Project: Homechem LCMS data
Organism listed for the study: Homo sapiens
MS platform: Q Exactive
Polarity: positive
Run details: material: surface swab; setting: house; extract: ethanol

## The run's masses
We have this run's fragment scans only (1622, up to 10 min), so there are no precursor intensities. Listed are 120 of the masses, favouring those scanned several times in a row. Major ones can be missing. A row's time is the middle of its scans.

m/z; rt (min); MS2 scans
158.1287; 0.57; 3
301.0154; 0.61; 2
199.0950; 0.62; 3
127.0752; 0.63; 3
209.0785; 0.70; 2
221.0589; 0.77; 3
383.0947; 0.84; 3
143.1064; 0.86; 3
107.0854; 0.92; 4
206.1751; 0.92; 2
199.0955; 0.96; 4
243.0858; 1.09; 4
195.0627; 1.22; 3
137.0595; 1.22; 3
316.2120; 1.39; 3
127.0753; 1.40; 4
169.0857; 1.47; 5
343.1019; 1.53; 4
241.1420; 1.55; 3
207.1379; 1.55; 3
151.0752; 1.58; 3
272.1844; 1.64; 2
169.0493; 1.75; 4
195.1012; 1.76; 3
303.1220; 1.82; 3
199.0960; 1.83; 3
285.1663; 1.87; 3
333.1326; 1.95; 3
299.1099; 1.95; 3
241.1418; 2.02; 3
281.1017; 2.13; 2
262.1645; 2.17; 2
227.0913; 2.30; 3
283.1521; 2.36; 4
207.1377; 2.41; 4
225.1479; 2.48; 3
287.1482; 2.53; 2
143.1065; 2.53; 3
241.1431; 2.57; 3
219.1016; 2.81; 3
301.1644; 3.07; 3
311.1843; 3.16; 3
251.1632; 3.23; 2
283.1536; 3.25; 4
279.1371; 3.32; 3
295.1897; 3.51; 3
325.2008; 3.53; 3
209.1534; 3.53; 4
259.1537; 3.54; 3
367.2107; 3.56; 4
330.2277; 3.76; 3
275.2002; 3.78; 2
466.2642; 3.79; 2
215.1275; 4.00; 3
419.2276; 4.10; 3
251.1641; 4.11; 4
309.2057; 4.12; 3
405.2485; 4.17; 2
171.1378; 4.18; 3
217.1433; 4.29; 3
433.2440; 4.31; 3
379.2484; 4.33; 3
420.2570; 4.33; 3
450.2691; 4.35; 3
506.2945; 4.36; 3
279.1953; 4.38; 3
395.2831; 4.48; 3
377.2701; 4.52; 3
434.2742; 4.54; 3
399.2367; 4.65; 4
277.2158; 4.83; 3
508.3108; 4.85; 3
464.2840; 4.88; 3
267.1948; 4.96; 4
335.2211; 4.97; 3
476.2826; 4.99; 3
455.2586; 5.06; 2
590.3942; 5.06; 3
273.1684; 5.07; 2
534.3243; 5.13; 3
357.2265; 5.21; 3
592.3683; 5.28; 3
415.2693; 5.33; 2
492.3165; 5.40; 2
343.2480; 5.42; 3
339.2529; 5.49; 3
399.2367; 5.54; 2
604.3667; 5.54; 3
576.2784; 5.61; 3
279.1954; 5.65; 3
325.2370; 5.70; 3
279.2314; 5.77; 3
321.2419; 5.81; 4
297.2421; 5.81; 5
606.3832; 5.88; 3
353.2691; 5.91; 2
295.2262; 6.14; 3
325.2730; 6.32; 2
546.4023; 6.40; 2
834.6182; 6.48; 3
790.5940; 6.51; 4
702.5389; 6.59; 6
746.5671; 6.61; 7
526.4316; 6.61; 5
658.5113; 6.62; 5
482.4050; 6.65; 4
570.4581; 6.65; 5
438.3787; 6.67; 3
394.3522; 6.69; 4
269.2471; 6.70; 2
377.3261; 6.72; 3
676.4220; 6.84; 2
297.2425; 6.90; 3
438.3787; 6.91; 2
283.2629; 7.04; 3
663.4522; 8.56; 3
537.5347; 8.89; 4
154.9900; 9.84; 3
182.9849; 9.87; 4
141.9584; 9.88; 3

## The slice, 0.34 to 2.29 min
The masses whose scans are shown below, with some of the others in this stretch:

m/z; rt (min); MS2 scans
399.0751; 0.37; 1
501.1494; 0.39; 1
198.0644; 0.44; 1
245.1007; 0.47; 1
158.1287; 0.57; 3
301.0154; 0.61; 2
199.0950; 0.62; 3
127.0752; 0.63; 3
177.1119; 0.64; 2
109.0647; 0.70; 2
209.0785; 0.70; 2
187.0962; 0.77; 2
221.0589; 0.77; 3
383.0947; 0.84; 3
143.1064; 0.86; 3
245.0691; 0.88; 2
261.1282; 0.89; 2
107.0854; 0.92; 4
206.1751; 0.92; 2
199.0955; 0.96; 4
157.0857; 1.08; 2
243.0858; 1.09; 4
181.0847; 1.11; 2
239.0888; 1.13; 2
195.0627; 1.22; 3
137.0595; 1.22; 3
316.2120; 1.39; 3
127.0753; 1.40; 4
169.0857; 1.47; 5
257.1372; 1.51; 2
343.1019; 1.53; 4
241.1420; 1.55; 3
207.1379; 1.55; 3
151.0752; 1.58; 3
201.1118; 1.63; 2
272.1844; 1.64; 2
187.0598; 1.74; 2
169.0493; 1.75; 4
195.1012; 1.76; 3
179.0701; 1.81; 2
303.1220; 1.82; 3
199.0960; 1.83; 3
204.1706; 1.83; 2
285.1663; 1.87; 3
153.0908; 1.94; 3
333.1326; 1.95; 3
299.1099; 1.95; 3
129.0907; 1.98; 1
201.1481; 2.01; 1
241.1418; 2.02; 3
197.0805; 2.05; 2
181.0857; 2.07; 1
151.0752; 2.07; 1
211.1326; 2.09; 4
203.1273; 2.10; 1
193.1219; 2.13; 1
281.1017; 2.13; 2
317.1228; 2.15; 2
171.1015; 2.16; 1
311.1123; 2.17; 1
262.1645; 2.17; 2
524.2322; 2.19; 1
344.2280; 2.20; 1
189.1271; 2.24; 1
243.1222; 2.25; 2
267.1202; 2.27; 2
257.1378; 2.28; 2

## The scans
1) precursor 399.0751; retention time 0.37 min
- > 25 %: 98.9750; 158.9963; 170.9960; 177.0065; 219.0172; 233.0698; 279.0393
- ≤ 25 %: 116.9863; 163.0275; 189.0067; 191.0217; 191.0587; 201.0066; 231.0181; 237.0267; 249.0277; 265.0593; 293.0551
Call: Ion C18H15N4O5S+, likely [M+H]+ of C18H14N4O5S; structure open. Class: Benzene and substituted derivatives.
Annotated peaks:
- m/z 293.0551 C16H9N2O4+
- m/z 249.0277 C6H9N4O5S+
- m/z 219.0172 C5H7N4O4S+
- m/z 201.0066 C5H5N4O3S+
- m/z 191.0217 C9H5NO4+•
- m/z 189.0067 C4H5N4O3S+
- m/z 170.9960 C4H3N4O2S+
- m/z 98.9750 H3O4S+

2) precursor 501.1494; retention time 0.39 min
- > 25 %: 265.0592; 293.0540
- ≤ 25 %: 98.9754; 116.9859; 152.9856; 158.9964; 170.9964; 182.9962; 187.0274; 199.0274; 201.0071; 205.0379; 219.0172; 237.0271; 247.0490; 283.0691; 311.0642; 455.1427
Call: Ranked ion formulas (unconfirmed): C15H35O14P2+ 0.13. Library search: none.

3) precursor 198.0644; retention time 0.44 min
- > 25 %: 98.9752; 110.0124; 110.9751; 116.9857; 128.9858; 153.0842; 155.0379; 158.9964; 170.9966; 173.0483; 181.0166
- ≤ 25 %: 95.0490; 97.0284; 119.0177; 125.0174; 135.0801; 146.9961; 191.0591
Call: Small ions: 95.0490 C6H7O+. No confident formula. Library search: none.

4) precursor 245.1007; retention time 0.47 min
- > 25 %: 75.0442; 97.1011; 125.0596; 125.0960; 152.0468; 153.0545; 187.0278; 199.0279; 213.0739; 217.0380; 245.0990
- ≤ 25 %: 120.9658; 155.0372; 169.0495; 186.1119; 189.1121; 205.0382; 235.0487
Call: Ion C11H17O6+, likely [M+H]+ of C11H16O6; structure open. This scan alone may not settle the call.
Annotated peaks:
- m/z 245.0990 C11H17O6+ (precursor)
- m/z 189.1121 C9H17O4+ (loss of C2O2)
- m/z 169.0495 C8H9O4+ (loss of C3H8O2)
- m/z 153.0545 C8H9O3+ (loss of C3H8O3)
- m/z 152.0468 C8H8O3+•
- m/z 125.0596 C7H9O2+
- m/z 97.1011 C7H13+
- m/z 75.0442 C3H7O2+

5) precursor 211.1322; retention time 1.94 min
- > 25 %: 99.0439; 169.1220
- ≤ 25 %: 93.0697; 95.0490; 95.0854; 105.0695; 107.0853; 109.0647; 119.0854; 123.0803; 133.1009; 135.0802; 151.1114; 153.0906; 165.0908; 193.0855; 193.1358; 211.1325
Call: The ion is C12H19O3+.
Annotated peaks:
- m/z 211.1325 C12H19O3+ (precursor)
- m/z 169.1220 C10H17O2+ (loss of C2H2O)
- m/z 165.0908 C10H13O2+ (loss of C2H6O)
- m/z 153.0906 C9H13O2+ (loss of C3H6O)
- m/z 151.1114 C10H15O+ (loss of C2H4O2)
- m/z 133.1009 C10H13+ (loss of C2H6O3)
- m/z 119.0854 C9H11+ (loss of C3H8O3)
- m/z 109.0647 C7H9O+
- m/z 107.0853 C8H11+
- m/z 99.0439 C5H7O2+
- m/z 95.0854 C7H11+
- m/z 95.0490 C6H7O+
- m/z 93.0697 C7H9+

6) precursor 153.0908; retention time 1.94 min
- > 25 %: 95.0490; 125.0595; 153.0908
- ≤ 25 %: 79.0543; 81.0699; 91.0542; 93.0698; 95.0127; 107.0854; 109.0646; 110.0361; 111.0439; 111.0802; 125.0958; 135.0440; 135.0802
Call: The ion is C9H13O2+.
Annotated peaks:
- m/z 153.0908 C9H13O2+ (precursor)
- m/z 125.0595 C7H9O2+ (loss of C2H4)
- m/z 111.0802 C7H11O+ (loss of C2H2O)
- m/z 111.0439 C6H7O2+ (loss of C3H6)
- m/z 110.0361 C6H6O2+•
- m/z 109.0646 C7H9O+ (loss of C2H4O)
- m/z 107.0854 C8H11+ (loss of CH2O2)
- m/z 95.0490 C6H7O+ (loss of C3H6O)
- m/z 93.0698 C7H9+ (loss of C2H4O2)
- m/z 91.0542 C7H7+ (loss of C2H6O2)
- m/z 81.0699 C6H9+ (loss of C3H4O2)
- m/z 79.0543 C6H7+ (loss of C3H6O2)

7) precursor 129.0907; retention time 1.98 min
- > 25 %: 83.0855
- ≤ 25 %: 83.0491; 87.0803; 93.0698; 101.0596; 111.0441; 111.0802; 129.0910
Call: Ion C7H13O2+, likely [M+H]+ of C7H12O2; structure open. Class: Lactones.
Annotated peaks:
- m/z 129.0910 C7H13O2+ (precursor)
- m/z 111.0802 C7H11O+ (loss of H2O)
- m/z 101.0596 C5H9O2+ (loss of C2H4)
- m/z 93.0698 C7H9+ (loss of 2 H2O)
- m/z 87.0803 C5H11O+ (loss of C2H2O)
- m/z 83.0855 C6H11+ (loss of CH2O2)
- m/z 83.0491 C5H7O+ (loss of C2H6O)

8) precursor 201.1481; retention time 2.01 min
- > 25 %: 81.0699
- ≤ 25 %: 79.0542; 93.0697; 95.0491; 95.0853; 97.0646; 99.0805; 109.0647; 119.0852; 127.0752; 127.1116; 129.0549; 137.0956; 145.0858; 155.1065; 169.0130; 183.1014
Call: The ion is C11H21O3+.
Annotated peaks:
- m/z 155.1065 C9H15O2+ (loss of C2H6O)
- m/z 145.0858 C7H13O3+ (loss of C4H8)
- m/z 137.0956 C9H13O+
- m/z 129.0549 C6H9O3+ (loss of C5H12)
- m/z 127.1116 C8H15O+ (loss of C3H6O2)
- m/z 127.0752 C7H11O2+ (loss of C4H10O)
- m/z 119.0852 C9H11+
- m/z 99.0805 C6H11O+
- m/z 97.0646 C6H9O+
- m/z 95.0853 C7H11+
- m/z 95.0491 C6H7O+
- m/z 81.0699 C6H9+
- m/z 79.0542 C6H7+

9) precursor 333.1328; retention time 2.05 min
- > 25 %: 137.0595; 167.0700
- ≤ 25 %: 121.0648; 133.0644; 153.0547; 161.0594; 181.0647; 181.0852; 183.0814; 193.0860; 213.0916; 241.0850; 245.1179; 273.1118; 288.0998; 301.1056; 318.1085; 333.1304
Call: The ion is C18H21O6+.
Annotated peaks:
- m/z 333.1304 C18H21O6+ (precursor)
- m/z 301.1056 C17H17O5+ (loss of CH4O)
- m/z 273.1118 C16H17O4+ (loss of C2H4O2)
- m/z 245.1179 C15H17O3+ (loss of C3H4O3)
- m/z 241.0850 C15H13O3+ (loss of C3H8O3)
- m/z 213.0916 C14H13O2+
- m/z 193.0860 C11H13O3+
- m/z 181.0852 C10H13O3+
- m/z 181.0647 C13H9O+
- m/z 167.0700 C9H11O3+
- m/z 161.0594 C10H9O2+
- m/z 137.0595 C8H9O2+
- m/z 121.0648 C8H9O+

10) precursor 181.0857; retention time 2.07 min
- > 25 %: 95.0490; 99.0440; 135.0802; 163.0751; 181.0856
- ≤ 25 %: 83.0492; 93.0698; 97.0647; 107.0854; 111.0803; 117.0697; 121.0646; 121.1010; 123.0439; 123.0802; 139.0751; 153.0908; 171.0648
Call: Level 3: related to the [M+H-H2O]+ ion of 3,4-dihydroxyphenylglycol, OCC(O)c1ccc(O)c(O)c1, with +C2H4 (+28.0313 Da). Ion formula C10H13O3+. The formula is firmer than the structure.
Annotated peaks:
- m/z 181.0856 C10H13O3+ (precursor)
- m/z 163.0751 C10H11O2+ (loss of H2O)
- m/z 153.0908 C9H13O2+ (loss of CO)
- m/z 139.0751 C8H11O2+ (loss of C2H2O)
- m/z 123.0439 C7H7O2+ (loss of C3H6O)
- m/z 121.0646 C8H9O+ (loss of C2H4O2)
- m/z 111.0803 C7H11O+ (loss of C3H2O2)
- m/z 107.0854 C8H11+ (loss of C2H2O3)
- m/z 97.0647 C6H9O+ (loss of C4H4O2)
- m/z 95.0490 C6H7O+ (loss of C4H6O2)
- m/z 93.0698 C7H9+ (loss of C3H4O3)
- m/z 83.0492 C5H7O+ (loss of C5H6O2)

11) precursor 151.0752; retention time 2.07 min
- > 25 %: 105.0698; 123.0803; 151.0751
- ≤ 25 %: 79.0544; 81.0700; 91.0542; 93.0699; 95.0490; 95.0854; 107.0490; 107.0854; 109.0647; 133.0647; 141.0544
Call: The ion is C9H11O2+. May be an in-source fragment.
Annotated peaks:
- m/z 151.0751 C9H11O2+ (precursor)
- m/z 133.0647 C9H9O+ (loss of H2O)
- m/z 109.0647 C7H9O+ (loss of C2H2O)
- m/z 107.0490 C7H7O+ (loss of C2H4O)
- m/z 105.0698 C8H9+ (loss of CH2O2)
- m/z 95.0854 C7H11+ (loss of C2O2)
- m/z 95.0490 C6H7O+ (loss of C3H4O)
- m/z 93.0699 C7H9+ (loss of C2H2O2)
- m/z 91.0542 C7H7+ (loss of C2H4O2)
- m/z 81.0700 C6H9+ (loss of C3H2O2)
- m/z 79.0544 C6H7+ (loss of C3H4O2)

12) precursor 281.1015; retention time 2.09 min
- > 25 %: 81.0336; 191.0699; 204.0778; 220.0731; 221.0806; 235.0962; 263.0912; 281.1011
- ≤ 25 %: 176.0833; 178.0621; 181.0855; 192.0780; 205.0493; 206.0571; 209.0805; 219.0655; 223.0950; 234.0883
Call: The ion is C14H17O6+.
Annotated peaks:
- m/z 281.1011 C14H17O6+ (precursor)
- m/z 263.0912 C14H15O5+ (loss of H2O)
- m/z 235.0962 C13H15O4+ (loss of CH2O2)
- m/z 234.0883 C13H14O4+•
- m/z 221.0806 C12H13O4+ (loss of C2H4O2)
- m/z 220.0731 C12H12O4+•
- m/z 219.0655 C12H11O4+ (loss of C2H6O2)
- m/z 209.0805 C11H13O4+ (loss of C3H4O2)
- m/z 206.0571 C11H10O4+•
- m/z 205.0493 C11H9O4+ (loss of C3H8O2)
- m/z 204.0778 C12H12O3+•
- m/z 192.0780 C11H12O3+•
- m/z 191.0699 C11H11O3+ (loss of C3H6O3)
- m/z 181.0855 C10H13O3+
- m/z 178.0621 C10H10O3+•
- m/z 176.0833 C11H12O2+•
- m/z 81.0336 C5H5O+

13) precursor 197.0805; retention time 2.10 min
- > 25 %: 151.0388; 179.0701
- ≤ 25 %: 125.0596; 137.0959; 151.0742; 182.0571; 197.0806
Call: The ion is C10H13O4+. Class: Organooxygen compounds.
Annotated peaks:
- m/z 197.0806 C10H13O4+ (precursor)
- m/z 182.0571 C9H10O4+•
- m/z 179.0701 C10H11O3+ (loss of H2O)
- m/z 151.0742 C9H11O2+ (loss of CH2O2)
- m/z 151.0388 C8H7O3+ (loss of C2H6O)
- m/z 125.0596 C7H9O2+ (loss of C3H4O2)

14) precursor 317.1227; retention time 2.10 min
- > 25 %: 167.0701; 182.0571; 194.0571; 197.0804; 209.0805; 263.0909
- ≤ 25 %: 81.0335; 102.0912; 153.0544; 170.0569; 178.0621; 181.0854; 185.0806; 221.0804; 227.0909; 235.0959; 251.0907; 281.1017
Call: Ion C14H21O8+, likely [M+H]+ of C14H20O8; structure open.
Annotated peaks:
- m/z 281.1017 C14H17O6+ (loss of 2 H2O)
- m/z 263.0909 C14H15O5+ (loss of 3 H2O)
- m/z 251.0907 C13H15O5+
- m/z 235.0959 C13H15O4+
- m/z 227.0909 C11H15O5+ (loss of C3H6O3)
- m/z 221.0804 C12H13O4+
- m/z 209.0805 C11H13O4+
- m/z 197.0804 C10H13O4+
- m/z 194.0571 C10H10O4+•
- m/z 185.0806 C9H13O4+
- m/z 182.0571 C9H10O4+•
- m/z 181.0854 C10H13O3+
- m/z 178.0621 C10H10O3+•
- m/z 170.0569 C8H10O4+•
- m/z 167.0701 C9H11O3+
- m/z 153.0544 C8H9O3+
- m/z 81.0335 C5H5O+

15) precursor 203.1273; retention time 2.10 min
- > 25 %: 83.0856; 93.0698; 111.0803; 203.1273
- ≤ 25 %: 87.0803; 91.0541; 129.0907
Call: The ion is C10H19O4+.
Annotated peaks:
- m/z 203.1273 C10H19O4+ (precursor)
- m/z 129.0907 C7H13O2+ (loss of C3H6O2)
- m/z 111.0803 C7H11O+ (loss of C3H8O3)
- m/z 93.0698 C7H9+
- m/z 91.0541 C7H7+
- m/z 83.0856 C6H11+

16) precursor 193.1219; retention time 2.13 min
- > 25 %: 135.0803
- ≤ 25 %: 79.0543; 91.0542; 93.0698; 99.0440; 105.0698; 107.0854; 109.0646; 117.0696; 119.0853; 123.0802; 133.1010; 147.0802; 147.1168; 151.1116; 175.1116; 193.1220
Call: The ion is C12H17O2+.
Annotated peaks:
- m/z 193.1220 C12H17O2+ (precursor)
- m/z 175.1116 C12H15O+ (loss of H2O)
- m/z 151.1116 C10H15O+ (loss of C2H2O)
- m/z 147.1168 C11H15+ (loss of CH2O2)
- m/z 147.0802 C10H11O+ (loss of C2H6O)
- m/z 133.1010 C10H13+ (loss of C2H4O2)
- m/z 107.0854 C8H11+ (loss of C4H6O2)
- m/z 105.0698 C8H9+ (loss of C4H8O2)
- m/z 93.0698 C7H9+
- m/z 91.0542 C7H7+

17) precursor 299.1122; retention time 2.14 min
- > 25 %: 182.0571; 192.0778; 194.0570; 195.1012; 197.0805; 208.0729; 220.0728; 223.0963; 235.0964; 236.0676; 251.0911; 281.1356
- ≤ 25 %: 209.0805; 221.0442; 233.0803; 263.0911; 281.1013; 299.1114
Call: The ion is C14H19O7+.
Annotated peaks:
- m/z 299.1114 C14H19O7+ (precursor)
- m/z 281.1013 C14H17O6+ (loss of H2O)
- m/z 263.0911 C14H15O5+ (loss of 2 H2O)
- m/z 251.0911 C13H15O5+ (loss of CH4O2)
- m/z 236.0676 C12H12O5+•
- m/z 235.0964 C13H15O4+ (loss of CH2O2 + H2O)
- m/z 233.0803 C13H13O4+
- m/z 223.0963 C12H15O4+ (loss of C2H4O3)
- m/z 221.0442 C11H9O5+
- m/z 220.0728 C12H12O4+•
- m/z 209.0805 C11H13O4+ (loss of C3H6O3)
- m/z 208.0729 C11H12O4+•
- m/z 197.0805 C10H13O4+
- m/z 195.1012 C11H15O3+
- m/z 194.0570 C10H10O4+•
- m/z 192.0778 C11H12O3+•
- m/z 182.0571 C9H10O4+•

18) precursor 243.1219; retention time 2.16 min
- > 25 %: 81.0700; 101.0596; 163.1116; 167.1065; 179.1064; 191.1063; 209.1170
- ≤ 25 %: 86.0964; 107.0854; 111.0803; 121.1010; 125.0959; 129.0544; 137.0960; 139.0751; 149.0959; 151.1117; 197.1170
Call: Level 4: C12H18O5 | [M+H]+.
Annotated peaks:
- m/z 197.1170 C11H17O3+ (loss of CH2O2)
- m/z 179.1064 C11H15O2+ (loss of CH2O2 + H2O)
- m/z 167.1065 C10H15O2+ (loss of C2H4O3)
- m/z 163.1116 C11H15O+ (loss of CH4O4)
- m/z 151.1117 C10H15O+ (loss of C2H4O4)
- m/z 149.0959 C10H13O+ (loss of C2H6O4)
- m/z 139.0751 C8H11O2+
- m/z 137.0960 C9H13O+
- m/z 129.0544 C6H9O3+
- m/z 111.0803 C7H11O+
- m/z 107.0854 C8H11+
- m/z 101.0596 C5H9O2+
- m/z 81.0700 C6H9+

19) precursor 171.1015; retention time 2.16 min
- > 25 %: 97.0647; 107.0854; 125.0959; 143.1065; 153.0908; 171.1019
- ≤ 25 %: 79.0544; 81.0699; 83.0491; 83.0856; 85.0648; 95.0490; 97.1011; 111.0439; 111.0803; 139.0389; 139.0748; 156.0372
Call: The ion is C9H15O3+.
Annotated peaks:
- m/z 171.1019 C9H15O3+ (precursor)
- m/z 153.0908 C9H13O2+ (loss of H2O)
- m/z 143.1065 C8H15O2+ (loss of CO)
- m/z 139.0748 C8H11O2+ (loss of CH4O)
- m/z 111.0803 C7H11O+ (loss of C2H4O2)
- m/z 111.0439 C6H7O2+ (loss of C3H8O)
- m/z 107.0854 C8H11+ (loss of CH2O2 + H2O)
- m/z 97.1011 C7H13+ (loss of C2H2O3)
- m/z 97.0647 C6H9O+ (loss of C3H6O2)
- m/z 95.0490 C6H7O+ (loss of C3H8O2)
- m/z 85.0648 C5H9O+ (loss of C4H6O2)
- m/z 83.0856 C6H11+ (loss of C3H4O3)
- m/z 83.0491 C5H7O+ (loss of C4H8O2)
- m/z 81.0699 C6H9+ (loss of C3H6O3)
- m/z 79.0544 C6H7+ (loss of C3H8O3)

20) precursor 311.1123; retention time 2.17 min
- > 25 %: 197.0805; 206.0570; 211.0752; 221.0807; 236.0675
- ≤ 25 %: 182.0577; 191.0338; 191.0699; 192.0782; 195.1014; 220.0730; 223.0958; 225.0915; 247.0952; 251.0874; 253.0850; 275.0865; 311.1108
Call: Tentative composition C15H19O7+.
Annotated peaks:
- m/z 311.1108 C15H19O7+ (precursor)
- m/z 247.0952 C14H15O4+ (loss of CH2O2 + H2O)
- m/z 236.0675 C12H12O5+•
- m/z 223.0958 C12H15O4+ (loss of C3H4O3)
- m/z 221.0807 C12H13O4+ (loss of C3H6O3)
- m/z 220.0730 C12H12O4+•
- m/z 211.0752 C14H11O2+
- m/z 206.0570 C11H10O4+•
- m/z 197.0805 C10H13O4+
- m/z 195.1014 C11H15O3+
- m/z 192.0782 C11H12O3+•
- m/z 191.0699 C11H11O3+
- m/z 191.0338 C10H7O4+
- m/z 182.0577 C9H10O4+•

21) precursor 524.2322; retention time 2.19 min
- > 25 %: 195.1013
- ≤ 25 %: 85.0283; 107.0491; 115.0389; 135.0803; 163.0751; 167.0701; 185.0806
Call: Ion C22H38NO13+, likely [M+NH4]+ of C22H34O13; structure open.
Annotated peaks:
- m/z 195.1013 C11H15O3+
- m/z 185.0806 C9H13O4+
- m/z 167.0701 C9H11O3+
- m/z 163.0751 C10H11O2+
- m/z 115.0389 C5H7O3+
- m/z 107.0491 C7H7O+
- m/z 85.0283 C4H5O2+

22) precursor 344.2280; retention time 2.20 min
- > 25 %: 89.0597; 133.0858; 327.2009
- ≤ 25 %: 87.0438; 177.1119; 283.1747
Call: Best structure, with high confidence: heptaethylene glycol, OCCOCCOCCOCCOCCOCCOCCO (C14H30O8, [M+NH4]+). Class: Organooxygen compounds.
Annotated peaks:
- m/z 327.2009 C14H31O8+ (loss of NH3)
- m/z 177.1119 C8H17O4+ (piece *CCOCCOCCOCCO)
- m/z 133.0858 C6H13O3+ (piece *CCOCCOCCO)
- m/z 89.0597 C4H9O2+ (piece *CCOCCO)
Structure candidates for C14H30O8 [M+NH4]+, most likely first:
- heptaethylene glycol, OCCOCCOCCOCCOCCOCCOCCO: 96%
- none of these: 4%

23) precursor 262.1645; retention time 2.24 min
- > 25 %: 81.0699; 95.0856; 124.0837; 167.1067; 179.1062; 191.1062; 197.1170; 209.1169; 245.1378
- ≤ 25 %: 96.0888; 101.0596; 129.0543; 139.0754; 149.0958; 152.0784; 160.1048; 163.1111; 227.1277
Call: Ion C12H24NO5+, likely [M+NH4]+ of C12H20O5; structure open.
Annotated peaks:
- m/z 245.1378 C12H21O5+ (loss of NH3)
- m/z 227.1277 C12H19O4+ (loss of H2O + NH3)
- m/z 209.1169 C12H17O3+ (loss of 2 H2O + NH3)
- m/z 197.1170 C11H17O3+
- m/z 191.1062 C12H15O2+
- m/z 179.1062 C11H15O2+
- m/z 167.1067 C10H15O2+
- m/z 163.1111 C11H15O+
- m/z 149.0958 C10H13O+
- m/z 139.0754 C8H11O2+
- m/z 129.0543 C6H9O3+
- m/z 101.0596 C5H9O2+
- m/z 95.0856 C7H11+
- m/z 81.0699 C6H9+

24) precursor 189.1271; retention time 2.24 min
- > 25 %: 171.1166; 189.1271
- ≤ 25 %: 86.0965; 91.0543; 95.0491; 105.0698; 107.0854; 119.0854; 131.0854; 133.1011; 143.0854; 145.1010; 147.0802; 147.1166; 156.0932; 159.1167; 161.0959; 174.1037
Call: The ion is C13H17O+.
Annotated peaks:
- m/z 189.1271 C13H17O+ (precursor)
- m/z 174.1037 C12H14O+•
- m/z 171.1166 C13H15+ (loss of H2O)
- m/z 161.0959 C11H13O+ (loss of C2H4)
- m/z 159.1167 C12H15+ (loss of CH2O)
- m/z 156.0932 C12H12+•
- m/z 147.1166 C11H15+ (loss of C2H2O)
- m/z 147.0802 C10H11O+ (loss of C3H6)
- m/z 145.1010 C11H13+ (loss of C2H4O)
- m/z 143.0854 C11H11+ (loss of C2H6O)
- m/z 133.1011 C10H13+ (loss of C3H4O)
- m/z 131.0854 C10H11+ (loss of C3H6O)
- m/z 119.0854 C9H11+ (loss of C4H6O)
- m/z 105.0698 C8H9+ (loss of C5H8O)

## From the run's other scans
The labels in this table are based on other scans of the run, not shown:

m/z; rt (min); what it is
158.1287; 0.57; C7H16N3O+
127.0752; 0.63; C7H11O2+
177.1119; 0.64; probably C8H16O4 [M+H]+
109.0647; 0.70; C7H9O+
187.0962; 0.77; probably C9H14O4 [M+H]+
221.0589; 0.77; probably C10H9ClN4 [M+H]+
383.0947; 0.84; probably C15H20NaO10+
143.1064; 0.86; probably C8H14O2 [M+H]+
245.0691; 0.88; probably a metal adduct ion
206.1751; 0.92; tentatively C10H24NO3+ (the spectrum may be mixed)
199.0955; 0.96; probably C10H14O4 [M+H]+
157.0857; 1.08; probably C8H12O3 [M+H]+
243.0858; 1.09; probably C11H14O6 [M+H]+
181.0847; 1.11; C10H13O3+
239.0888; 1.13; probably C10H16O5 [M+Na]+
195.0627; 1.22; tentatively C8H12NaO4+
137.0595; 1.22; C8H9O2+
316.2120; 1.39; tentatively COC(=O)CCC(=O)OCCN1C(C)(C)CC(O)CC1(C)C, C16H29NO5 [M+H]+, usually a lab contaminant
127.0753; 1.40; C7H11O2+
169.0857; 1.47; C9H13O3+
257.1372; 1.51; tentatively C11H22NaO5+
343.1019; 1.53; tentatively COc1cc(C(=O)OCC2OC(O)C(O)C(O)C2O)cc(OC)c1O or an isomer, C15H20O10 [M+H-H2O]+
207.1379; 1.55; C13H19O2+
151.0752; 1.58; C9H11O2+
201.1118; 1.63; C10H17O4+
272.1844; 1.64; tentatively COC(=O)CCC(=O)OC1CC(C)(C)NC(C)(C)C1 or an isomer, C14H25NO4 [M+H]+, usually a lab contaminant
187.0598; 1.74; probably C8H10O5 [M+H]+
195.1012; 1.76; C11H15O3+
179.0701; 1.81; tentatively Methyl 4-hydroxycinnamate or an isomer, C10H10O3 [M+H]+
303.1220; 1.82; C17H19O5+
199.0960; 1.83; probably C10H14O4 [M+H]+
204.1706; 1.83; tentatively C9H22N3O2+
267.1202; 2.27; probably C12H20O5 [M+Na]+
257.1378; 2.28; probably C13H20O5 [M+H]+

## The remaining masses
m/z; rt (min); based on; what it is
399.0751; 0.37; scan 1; probably C18H14N4O5S [M+H]+
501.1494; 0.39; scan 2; unknown
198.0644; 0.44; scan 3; unknown
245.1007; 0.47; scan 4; probably C11H16O6 [M+H]+
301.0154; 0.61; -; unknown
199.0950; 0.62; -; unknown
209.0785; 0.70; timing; probably [M+Na]+ of the molecule that gives 187.0962 (C9H14O4)
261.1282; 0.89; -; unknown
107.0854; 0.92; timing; probably [M+H-2H2O]+ of the molecule that gives 143.1064 (C8H14O2)
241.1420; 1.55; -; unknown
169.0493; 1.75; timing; probably [M+H-H2O]+ of the molecule that gives 187.0598 (C8H10O5)
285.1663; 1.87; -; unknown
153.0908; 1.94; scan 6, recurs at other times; C9H13O2+ (perhaps background, or a peak's tail)
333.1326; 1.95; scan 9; C18H21O6+
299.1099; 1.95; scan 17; C14H19O7+
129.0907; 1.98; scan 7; probably C7H12O2 [M+H]+
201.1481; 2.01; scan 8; C11H21O3+
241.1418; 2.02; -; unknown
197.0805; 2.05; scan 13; C10H13O4+
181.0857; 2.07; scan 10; C10H13O3+
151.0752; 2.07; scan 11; C9H11O2+
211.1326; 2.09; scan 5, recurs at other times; C12H19O3+ (perhaps background, or a peak's tail)
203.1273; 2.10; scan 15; C10H19O4+
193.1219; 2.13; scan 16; C12H17O2+
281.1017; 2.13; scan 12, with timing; probably [M+H-2H2O]+ of the molecule that gives 317.1228 (C14H20O8)
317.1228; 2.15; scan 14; probably C14H20O8 [M+H]+
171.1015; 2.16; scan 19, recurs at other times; C9H15O3+ (perhaps background, or a peak's tail)
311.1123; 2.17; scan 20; tentatively C15H19O7+
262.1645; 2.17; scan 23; probably C12H20O5 [M+NH4]+
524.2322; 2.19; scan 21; probably C22H34O13 [M+NH4]+
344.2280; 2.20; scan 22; heptaethylene glycol, C14H30O8 [M+NH4]+, usually a lab contaminant
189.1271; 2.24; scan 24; C13H17O+
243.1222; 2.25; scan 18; probably C12H18O5 [M+H]+

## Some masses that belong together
- At 0.77 min, 2 masses probably come from one molecule, C9H14O4: 187.0962 [M+H]+ and 209.0785 [M+Na]+.
- At 0.86 min, 2 masses probably come from one molecule, C8H14O2: 143.1064 [M+H]+ and 107.0854 [M+H-2H2O]+.
- At 1.74 min, 2 masses probably come from one molecule, C8H10O5: 187.0598 [M+H]+ and 169.0493 [M+H-H2O]+.
- At 2.15 min, 2 masses probably come from one molecule, C14H20O8: 317.1228 [M+H]+ and 281.1017 [M+H-2H2O]+.